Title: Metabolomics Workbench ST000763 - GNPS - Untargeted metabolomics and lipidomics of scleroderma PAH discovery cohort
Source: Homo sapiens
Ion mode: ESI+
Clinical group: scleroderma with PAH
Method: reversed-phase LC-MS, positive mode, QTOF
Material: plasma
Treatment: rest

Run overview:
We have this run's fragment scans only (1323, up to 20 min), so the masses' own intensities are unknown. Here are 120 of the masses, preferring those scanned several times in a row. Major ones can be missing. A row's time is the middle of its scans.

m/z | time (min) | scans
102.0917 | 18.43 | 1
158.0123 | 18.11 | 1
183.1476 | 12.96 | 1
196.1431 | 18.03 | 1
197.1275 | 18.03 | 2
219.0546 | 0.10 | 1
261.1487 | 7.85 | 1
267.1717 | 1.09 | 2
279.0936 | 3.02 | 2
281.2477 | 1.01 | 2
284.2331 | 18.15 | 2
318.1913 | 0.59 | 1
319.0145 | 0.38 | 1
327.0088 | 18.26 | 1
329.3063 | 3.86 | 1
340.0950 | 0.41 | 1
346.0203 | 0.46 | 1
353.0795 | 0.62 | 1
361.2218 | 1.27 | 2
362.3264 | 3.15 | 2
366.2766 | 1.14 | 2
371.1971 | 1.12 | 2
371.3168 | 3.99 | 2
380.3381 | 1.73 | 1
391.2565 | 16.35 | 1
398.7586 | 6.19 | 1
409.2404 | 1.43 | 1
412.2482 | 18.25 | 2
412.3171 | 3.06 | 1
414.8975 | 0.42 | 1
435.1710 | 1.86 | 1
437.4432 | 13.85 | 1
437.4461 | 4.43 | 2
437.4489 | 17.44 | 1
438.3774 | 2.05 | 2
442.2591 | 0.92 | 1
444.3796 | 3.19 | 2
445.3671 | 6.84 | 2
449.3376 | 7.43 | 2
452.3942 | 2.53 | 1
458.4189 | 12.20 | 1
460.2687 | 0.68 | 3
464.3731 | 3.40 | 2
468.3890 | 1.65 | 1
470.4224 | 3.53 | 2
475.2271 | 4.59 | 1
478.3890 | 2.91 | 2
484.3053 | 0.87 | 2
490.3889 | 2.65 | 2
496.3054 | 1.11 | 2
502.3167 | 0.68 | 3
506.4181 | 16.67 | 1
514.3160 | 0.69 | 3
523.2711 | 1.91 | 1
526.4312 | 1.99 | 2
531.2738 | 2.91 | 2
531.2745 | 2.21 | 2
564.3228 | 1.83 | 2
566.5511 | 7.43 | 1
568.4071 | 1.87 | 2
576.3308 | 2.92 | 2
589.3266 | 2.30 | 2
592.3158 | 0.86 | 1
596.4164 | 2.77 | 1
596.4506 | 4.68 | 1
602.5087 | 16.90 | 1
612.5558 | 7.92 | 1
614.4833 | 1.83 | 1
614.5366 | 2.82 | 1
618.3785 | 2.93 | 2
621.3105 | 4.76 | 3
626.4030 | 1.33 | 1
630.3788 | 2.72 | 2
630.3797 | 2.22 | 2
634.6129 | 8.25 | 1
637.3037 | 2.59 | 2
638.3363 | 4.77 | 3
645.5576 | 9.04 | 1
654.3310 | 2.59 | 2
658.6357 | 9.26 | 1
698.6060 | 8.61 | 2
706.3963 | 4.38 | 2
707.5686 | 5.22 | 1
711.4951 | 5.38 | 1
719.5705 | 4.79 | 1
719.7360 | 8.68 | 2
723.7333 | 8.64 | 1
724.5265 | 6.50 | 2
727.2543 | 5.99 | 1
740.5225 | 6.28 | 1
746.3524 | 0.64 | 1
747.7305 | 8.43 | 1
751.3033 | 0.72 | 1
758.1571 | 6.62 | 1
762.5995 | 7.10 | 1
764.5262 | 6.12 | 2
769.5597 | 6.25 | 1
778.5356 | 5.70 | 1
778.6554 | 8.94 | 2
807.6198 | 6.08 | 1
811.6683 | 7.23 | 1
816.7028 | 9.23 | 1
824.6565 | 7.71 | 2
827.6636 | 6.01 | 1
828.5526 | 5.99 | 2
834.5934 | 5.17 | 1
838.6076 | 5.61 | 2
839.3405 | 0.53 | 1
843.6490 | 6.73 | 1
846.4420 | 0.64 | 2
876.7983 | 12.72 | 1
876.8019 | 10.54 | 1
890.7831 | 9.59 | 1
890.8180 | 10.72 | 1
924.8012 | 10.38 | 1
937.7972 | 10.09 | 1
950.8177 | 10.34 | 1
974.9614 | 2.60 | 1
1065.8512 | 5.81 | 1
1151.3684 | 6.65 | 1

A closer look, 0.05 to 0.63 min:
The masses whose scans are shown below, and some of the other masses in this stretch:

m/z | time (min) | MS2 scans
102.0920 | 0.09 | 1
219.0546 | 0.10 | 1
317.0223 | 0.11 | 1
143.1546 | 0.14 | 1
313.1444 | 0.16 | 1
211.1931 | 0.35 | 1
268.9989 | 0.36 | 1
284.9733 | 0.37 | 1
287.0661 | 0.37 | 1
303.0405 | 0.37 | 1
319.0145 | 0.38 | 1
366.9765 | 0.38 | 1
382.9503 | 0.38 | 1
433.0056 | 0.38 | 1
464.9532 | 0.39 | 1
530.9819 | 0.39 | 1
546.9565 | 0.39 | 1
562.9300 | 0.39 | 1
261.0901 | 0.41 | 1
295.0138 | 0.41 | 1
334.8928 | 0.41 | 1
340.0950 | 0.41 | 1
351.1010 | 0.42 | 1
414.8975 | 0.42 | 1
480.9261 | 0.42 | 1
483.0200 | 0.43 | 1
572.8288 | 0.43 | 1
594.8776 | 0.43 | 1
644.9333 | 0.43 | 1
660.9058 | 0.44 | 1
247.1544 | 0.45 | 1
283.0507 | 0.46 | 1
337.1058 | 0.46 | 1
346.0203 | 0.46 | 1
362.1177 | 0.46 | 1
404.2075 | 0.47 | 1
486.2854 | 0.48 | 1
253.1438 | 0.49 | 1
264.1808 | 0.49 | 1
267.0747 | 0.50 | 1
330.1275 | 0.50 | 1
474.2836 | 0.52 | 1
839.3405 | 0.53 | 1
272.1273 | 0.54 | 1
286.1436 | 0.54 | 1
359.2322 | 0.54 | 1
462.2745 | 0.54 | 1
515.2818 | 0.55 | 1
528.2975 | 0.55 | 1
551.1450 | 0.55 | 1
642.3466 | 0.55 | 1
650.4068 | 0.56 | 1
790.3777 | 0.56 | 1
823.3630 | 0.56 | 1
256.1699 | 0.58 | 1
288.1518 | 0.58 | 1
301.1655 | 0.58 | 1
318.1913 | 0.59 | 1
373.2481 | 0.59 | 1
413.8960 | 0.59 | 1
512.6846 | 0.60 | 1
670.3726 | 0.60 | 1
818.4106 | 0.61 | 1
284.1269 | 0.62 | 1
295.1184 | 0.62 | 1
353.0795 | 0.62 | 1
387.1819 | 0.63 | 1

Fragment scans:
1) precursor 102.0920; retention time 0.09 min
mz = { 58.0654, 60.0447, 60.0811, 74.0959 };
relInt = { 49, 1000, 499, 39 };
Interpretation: Ion formula probably C5H12NO+. Estimated probability 0.81.
Annotated peaks:
  m/z 58.0654 C3H8N+ (C2H4O lost)
  m/z 60.0447 C2H6NO+ (C3H6 lost)
  m/z 60.0811 C3H10N+ (C2H2O lost)

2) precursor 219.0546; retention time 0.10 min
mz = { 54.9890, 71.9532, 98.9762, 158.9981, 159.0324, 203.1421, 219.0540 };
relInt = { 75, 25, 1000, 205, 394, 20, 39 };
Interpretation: Reads as metal adduct ion. Estimated probability 0.60.

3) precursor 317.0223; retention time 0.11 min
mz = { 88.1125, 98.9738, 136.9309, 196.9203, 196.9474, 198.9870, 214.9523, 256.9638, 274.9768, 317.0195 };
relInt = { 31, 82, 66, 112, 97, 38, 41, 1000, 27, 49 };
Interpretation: Reads as inorganic or metal-containing ion. Estimated probability 0.80.

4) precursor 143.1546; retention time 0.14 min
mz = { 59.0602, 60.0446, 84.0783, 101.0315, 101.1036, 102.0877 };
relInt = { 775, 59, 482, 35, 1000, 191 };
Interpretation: Small ions: 59.0602 C2H7N2+.

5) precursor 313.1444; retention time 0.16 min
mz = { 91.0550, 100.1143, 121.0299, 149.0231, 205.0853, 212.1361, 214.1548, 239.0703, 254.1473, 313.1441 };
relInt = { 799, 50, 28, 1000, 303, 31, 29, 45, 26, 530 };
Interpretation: Likely Benzyl butyl phthalate, CCCCOC(=O)c1ccccc1C(=O)OCc1ccccc1 or a close isomer (C19H20O4, [M+H]+). Estimated probability 0.80. Class: Benzene and substituted derivatives.
Annotated peaks:
  m/z 91.0550 C7H7+
  m/z 149.0231 C8H5O3+
  m/z 205.0853 C12H13O3+
  m/z 239.0703 C15H11O3+ (C4H10O lost)
  m/z 313.1441 precursor
Possible structures for C19H20O4 [M+H]+ (probability):
  Benzyl butyl phthalate, CCCCOC(=O)c1ccccc1C(=O)OCc1ccccc1: 44%
  not listed: 56%

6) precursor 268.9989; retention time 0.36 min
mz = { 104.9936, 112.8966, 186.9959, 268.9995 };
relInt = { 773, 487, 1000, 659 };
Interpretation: Reads as salt cluster ion (C6H9O6Na4+). Estimated probability 0.97.

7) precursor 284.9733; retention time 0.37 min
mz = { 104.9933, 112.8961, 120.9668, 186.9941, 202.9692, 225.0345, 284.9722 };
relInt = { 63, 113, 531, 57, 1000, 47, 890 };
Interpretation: Reads as inorganic or metal-containing ion. Estimated probability 0.80.

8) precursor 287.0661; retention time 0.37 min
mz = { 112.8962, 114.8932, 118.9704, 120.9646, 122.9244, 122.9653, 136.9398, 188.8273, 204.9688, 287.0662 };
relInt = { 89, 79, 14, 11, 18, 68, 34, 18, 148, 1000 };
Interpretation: Reads as inorganic or metal-containing ion. Estimated probability 0.80.

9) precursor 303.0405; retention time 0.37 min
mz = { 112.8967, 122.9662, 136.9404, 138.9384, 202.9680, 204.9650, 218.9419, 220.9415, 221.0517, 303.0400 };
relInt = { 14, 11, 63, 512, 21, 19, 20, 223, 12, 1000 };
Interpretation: Reads as inorganic or metal-containing ion. Estimated probability 0.80.

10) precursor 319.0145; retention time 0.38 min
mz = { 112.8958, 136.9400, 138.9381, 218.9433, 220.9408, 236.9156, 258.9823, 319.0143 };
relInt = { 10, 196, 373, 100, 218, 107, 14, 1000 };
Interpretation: Reads as inorganic or metal-containing ion. Estimated probability 0.80.

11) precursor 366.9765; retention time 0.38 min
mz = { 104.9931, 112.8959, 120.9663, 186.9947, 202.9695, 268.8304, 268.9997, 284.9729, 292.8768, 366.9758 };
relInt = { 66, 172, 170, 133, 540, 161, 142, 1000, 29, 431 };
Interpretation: Reads as inorganic or metal-containing ion. Estimated probability 0.80.

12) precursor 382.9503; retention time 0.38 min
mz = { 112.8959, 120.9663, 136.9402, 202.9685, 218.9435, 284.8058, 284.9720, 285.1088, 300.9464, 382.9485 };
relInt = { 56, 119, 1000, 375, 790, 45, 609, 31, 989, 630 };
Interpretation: Reads as inorganic or metal-containing ion. Estimated probability 0.80.

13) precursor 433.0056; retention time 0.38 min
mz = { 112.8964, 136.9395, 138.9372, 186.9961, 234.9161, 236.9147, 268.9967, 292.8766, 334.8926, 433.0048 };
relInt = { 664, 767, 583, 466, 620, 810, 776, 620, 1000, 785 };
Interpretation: Reads as inorganic or metal-containing ion. Estimated probability 0.80.

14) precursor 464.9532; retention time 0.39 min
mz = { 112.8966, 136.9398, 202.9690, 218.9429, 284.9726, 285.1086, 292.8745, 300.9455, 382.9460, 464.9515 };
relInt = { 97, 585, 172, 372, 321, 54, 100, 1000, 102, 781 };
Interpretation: Reads as inorganic or metal-containing ion. Estimated probability 0.80.

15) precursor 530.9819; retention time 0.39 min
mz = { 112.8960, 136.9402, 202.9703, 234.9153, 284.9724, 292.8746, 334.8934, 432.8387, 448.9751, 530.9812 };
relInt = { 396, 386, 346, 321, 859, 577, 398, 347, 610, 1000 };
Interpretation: Reads as inorganic or metal-containing ion. Estimated probability 0.80.

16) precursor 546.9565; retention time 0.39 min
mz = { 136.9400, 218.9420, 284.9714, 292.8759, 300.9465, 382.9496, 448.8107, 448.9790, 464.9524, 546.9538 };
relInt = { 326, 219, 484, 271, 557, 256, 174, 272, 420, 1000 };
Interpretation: Reads as inorganic or metal-containing ion. Estimated probability 0.80.

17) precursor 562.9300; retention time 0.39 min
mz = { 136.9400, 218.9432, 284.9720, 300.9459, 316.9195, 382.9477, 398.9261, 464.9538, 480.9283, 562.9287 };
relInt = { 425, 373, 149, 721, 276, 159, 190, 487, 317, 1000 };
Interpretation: Reads as inorganic or metal-containing ion. Estimated probability 0.80.

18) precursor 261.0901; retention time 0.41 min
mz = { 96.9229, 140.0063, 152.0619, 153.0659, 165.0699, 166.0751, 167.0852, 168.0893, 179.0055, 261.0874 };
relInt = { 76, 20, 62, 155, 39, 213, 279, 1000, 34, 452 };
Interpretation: Candidate ion formulas, none certain: C10H17N2O4S+, score 0.53. The first would be C10H16N2O4S as [M+H]+.

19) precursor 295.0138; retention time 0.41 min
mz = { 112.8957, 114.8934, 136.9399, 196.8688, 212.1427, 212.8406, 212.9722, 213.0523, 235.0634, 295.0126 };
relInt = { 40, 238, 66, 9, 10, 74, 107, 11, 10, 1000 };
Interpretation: Reads as inorganic or metal-containing ion. Estimated probability 0.80.

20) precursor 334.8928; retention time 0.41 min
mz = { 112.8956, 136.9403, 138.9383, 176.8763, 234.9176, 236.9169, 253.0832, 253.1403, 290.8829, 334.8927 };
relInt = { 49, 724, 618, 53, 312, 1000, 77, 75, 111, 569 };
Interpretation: Reads as inorganic or metal-containing ion. Estimated probability 0.80.

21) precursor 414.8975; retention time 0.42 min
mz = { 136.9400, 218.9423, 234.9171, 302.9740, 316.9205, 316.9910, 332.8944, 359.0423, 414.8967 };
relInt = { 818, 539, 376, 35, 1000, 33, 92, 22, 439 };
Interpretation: Reads as inorganic or metal-containing ion. Estimated probability 0.80.

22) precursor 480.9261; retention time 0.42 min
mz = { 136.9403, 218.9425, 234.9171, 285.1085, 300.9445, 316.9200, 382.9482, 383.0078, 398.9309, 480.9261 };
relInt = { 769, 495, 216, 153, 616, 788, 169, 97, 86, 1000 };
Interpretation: Reads as inorganic or metal-containing ion. Estimated probability 0.80.

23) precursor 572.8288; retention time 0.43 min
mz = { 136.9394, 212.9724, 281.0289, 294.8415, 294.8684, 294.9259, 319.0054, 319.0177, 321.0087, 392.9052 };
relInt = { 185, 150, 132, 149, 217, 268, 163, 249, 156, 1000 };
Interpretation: Reads as inorganic or metal-containing ion. A better scan would help confirm this. Estimated probability 0.67.

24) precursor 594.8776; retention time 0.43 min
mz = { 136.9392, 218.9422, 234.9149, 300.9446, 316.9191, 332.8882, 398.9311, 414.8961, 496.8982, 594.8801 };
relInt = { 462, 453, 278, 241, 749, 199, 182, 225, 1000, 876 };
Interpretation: Reads as inorganic or metal-containing ion. Estimated probability 0.80.

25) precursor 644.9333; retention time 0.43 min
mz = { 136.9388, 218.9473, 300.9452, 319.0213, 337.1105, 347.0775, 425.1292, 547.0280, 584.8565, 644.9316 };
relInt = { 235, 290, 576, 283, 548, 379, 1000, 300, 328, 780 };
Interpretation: Reads as inorganic or metal-containing ion. A better scan would help confirm this. Estimated probability 0.77.

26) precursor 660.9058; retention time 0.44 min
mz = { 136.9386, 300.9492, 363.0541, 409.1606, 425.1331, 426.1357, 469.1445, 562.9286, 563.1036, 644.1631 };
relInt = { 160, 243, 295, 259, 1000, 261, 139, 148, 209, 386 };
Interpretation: Reads as inorganic or metal-containing ion. A better scan would help confirm this. Estimated probability 0.77.

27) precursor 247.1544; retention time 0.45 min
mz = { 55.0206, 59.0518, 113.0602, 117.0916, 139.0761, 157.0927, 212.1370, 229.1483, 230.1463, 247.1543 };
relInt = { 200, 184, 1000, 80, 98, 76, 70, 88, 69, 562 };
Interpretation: Ion C12H23O5+, likely [M+H]+ of C12H22O5; structure open. Estimated probability 0.93.
Annotated peaks:
  m/z 113.0602 C6H9O2+
  m/z 117.0916 C6H13O2+
  m/z 247.1543 precursor

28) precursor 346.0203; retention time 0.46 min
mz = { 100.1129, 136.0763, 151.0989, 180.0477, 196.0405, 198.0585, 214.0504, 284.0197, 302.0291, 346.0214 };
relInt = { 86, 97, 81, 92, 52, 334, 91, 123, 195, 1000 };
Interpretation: Reads as metal adduct ion. Estimated probability 0.55.

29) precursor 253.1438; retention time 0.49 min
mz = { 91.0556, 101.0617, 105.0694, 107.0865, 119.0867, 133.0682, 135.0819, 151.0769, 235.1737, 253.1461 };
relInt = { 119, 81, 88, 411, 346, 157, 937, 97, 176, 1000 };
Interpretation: Mass differences fit C6H10O4 to 107.0865. Small ions: 135.0819 C9H11O+, 119.0867 C9H11+, 107.0865 C8H11+, 105.0694 C8H9+, 91.0556 C7H7+.

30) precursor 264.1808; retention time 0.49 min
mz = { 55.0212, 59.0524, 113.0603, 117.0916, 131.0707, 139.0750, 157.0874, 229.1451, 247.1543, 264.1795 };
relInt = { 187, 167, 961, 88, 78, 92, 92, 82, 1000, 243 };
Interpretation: Appears at about the same time as scan 27, and the two masses fit one molecule, C12H22O5, as [M+H]+ there and [M+NH4]+ here. That would make the ion C12H26NO5+.
Annotated peaks:
  m/z 113.0603 C6H9O2+
  m/z 117.0916 C6H13O2+
  m/z 131.0707 C6H11O3+
  m/z 139.0750 C8H11O2+
  m/z 229.1451 C12H21O4+ (H2O + NH3 lost)
  m/z 247.1543 C12H23O5+ (NH3 lost)
  m/z 264.1795 precursor

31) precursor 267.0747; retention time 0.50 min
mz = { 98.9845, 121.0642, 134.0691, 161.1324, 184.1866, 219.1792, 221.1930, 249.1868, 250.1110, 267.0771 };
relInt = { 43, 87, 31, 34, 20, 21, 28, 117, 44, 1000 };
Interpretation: Unknown.

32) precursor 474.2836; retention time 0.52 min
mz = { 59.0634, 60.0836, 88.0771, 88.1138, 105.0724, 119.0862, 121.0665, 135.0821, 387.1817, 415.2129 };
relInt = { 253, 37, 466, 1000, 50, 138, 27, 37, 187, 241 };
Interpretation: Mass differences fit C3H9N to 415.2129. Small ions: 119.0862 C9H11+.

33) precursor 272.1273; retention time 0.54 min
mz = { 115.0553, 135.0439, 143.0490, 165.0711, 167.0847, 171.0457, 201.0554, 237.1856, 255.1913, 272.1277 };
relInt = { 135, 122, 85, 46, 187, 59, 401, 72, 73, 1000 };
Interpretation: The ion is C16H18NO3+. Estimated probability 1.00. Class: Benzodioxoles.
Annotated peaks:
  m/z 115.0553 C9H7+
  m/z 135.0439 C8H7O2+
  m/z 143.0490 C10H7O+
  m/z 165.0711 C13H9+
  m/z 171.0457 C11H7O2+
  m/z 201.0554 C12H9O3+ (C4H9N lost)
  m/z 272.1277 precursor

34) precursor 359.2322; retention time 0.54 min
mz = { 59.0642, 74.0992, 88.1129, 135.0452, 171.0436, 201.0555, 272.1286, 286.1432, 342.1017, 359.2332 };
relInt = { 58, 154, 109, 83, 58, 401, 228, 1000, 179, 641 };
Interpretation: Candidate ion formulas, none certain: C21H31N2O3+, score 0.90. The first would be C21H30N2O3 as [M+H]+. Under C21H31N2O3+: fragment formulas: 286.1432 C17H20NO3+, 272.1286 C16H18NO3+, 201.0555 C12H9O3+, 171.0436 C11H7O2+, 135.0452 C8H7O2+, 88.1129 C5H14N+.

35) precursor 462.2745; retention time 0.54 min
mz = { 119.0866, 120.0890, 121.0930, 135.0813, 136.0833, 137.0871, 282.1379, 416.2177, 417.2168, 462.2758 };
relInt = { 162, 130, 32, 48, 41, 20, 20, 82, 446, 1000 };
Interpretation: Mass differences fit C2H7N to 417.2168. Small ions: 135.0813 C9H11O+, 119.0866 C9H11+.

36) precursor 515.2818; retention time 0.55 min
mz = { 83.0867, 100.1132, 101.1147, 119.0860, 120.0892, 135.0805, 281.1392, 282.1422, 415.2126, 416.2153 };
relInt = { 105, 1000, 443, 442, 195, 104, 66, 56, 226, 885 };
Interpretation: Small ions: 119.0860 C9H11+, 100.1132 C6H14N+, 83.0867 C6H11+.

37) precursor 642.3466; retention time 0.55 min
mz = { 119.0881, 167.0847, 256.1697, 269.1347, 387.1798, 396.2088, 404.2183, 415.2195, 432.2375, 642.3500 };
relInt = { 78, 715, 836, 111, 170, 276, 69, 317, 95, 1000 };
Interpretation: Ion formula probably C30H53NNaO12+. Another ion of the same compound would help confirm this. Estimated probability 0.79.
Annotated peaks:
  m/z 256.1697 C17H22NO+
  m/z 269.1347 C21H17+
  m/z 415.2195 C17H35O11+
  m/z 432.2375 C22H35NNaO6+
  m/z 642.3500 precursor

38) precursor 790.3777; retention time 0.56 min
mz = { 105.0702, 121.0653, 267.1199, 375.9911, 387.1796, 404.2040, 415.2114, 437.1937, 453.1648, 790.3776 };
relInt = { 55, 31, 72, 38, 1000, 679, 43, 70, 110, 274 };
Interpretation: Ion formula probably C44H56NO12+. Another ion of the same compound would help confirm this. Estimated probability 0.62.
Annotated peaks:
  m/z 105.0702 C8H9+
  m/z 387.1796 C22H27O6+
  m/z 404.2040 C29H26NO+
  m/z 415.2114 C24H31O6+
  m/z 453.1648 C21H27NO10+•
  m/z 790.3776 precursor

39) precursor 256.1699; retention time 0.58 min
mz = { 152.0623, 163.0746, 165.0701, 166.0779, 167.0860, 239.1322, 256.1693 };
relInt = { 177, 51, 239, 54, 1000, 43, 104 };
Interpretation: The ion is C17H22NO+. Estimated probability 1.00. Class: Benzene and substituted derivatives.
Annotated peaks:
  m/z 152.0623 C12H8+•
  m/z 167.0860 C13H11+ (C4H11NO lost)
  m/z 256.1693 precursor

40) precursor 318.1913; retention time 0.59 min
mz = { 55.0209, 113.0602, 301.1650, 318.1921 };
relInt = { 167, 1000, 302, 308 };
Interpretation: Formula only (level 4): ion C15H28NO6+; adduct uncertain.
Annotated peaks:
  m/z 113.0602 C6H9O2+
  m/z 301.1650 C15H25O6+ (NH3 lost)
  m/z 318.1921 precursor

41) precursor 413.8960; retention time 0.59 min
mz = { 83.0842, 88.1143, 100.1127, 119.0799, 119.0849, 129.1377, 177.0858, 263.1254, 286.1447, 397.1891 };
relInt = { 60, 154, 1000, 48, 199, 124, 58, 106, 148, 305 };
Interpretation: Reads as inorganic or metal-containing ion. A better scan would help confirm this. Estimated probability 0.66.

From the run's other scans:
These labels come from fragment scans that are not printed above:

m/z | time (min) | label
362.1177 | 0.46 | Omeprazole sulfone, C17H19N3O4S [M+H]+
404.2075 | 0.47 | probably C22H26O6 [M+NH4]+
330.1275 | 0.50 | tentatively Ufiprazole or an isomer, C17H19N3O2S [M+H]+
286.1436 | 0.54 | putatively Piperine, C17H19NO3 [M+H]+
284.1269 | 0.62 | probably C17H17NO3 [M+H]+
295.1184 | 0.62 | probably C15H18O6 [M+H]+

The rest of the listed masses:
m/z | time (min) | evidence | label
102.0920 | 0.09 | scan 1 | tentatively C5H12NO+
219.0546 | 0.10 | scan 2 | probably a metal adduct ion
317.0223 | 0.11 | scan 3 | probably an inorganic or metal-containing ion
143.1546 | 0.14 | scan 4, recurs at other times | unassigned (perhaps background, or a peak's tail)
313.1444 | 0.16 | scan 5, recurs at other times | likely Benzyl butyl phthalate or an isomer, C19H20O4 [M+H]+, usually a lab contaminant (perhaps background, or a peak's tail)
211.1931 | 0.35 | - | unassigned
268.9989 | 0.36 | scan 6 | probably a salt cluster ion
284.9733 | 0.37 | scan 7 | probably an inorganic or metal-containing ion
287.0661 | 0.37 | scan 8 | probably an inorganic or metal-containing ion
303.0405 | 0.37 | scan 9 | probably an inorganic or metal-containing ion
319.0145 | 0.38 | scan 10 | probably an inorganic or metal-containing ion
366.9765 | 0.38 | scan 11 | probably an inorganic or metal-containing ion
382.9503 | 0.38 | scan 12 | probably an inorganic or metal-containing ion
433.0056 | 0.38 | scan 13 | probably an inorganic or metal-containing ion
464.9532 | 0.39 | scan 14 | probably an inorganic or metal-containing ion
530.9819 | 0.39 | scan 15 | probably an inorganic or metal-containing ion
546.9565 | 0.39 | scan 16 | probably an inorganic or metal-containing ion
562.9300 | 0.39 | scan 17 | probably an inorganic or metal-containing ion
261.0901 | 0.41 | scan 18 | unassigned
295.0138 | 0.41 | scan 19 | probably an inorganic or metal-containing ion
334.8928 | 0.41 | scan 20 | probably an inorganic or metal-containing ion
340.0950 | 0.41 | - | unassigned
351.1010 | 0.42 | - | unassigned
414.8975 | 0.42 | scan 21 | probably an inorganic or metal-containing ion
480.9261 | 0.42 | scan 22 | probably an inorganic or metal-containing ion
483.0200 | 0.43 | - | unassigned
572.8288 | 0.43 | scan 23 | probably an inorganic or metal-containing ion
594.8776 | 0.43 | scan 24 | probably an inorganic or metal-containing ion
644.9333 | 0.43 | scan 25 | probably an inorganic or metal-containing ion
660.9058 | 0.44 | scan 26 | probably an inorganic or metal-containing ion
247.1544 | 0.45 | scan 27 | probably C12H22O5 [M+H]+
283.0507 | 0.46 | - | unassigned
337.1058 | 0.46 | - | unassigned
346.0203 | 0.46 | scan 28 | probably a metal adduct ion
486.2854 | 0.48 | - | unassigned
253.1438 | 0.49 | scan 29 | unassigned
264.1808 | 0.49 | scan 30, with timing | probably [M+NH4]+ of the molecule that gives 247.1544 (C12H22O5)
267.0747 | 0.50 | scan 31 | unassigned
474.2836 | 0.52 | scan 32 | unassigned
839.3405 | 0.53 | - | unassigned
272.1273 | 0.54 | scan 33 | C16H18NO3+
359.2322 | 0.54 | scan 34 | unassigned
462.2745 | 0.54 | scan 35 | unassigned
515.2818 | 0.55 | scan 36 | unassigned
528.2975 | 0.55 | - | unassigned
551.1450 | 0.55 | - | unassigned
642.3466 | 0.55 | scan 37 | tentatively C30H53NNaO12+
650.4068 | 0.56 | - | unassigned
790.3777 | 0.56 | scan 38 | tentatively C44H56NO12+
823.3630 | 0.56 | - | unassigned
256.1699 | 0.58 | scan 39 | C17H22NO+
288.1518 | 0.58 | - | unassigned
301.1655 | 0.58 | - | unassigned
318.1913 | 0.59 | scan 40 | C15H28NO6+
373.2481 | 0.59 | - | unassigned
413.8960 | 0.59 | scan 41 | probably an inorganic or metal-containing ion
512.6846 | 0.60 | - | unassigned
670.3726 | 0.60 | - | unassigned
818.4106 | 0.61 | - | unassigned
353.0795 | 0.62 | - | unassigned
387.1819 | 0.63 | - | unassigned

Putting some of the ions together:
- At 0.45 min, 2 masses probably come from one molecule, C12H22O5: 247.1544 [M+H]+ and 264.1808 [M+NH4]+.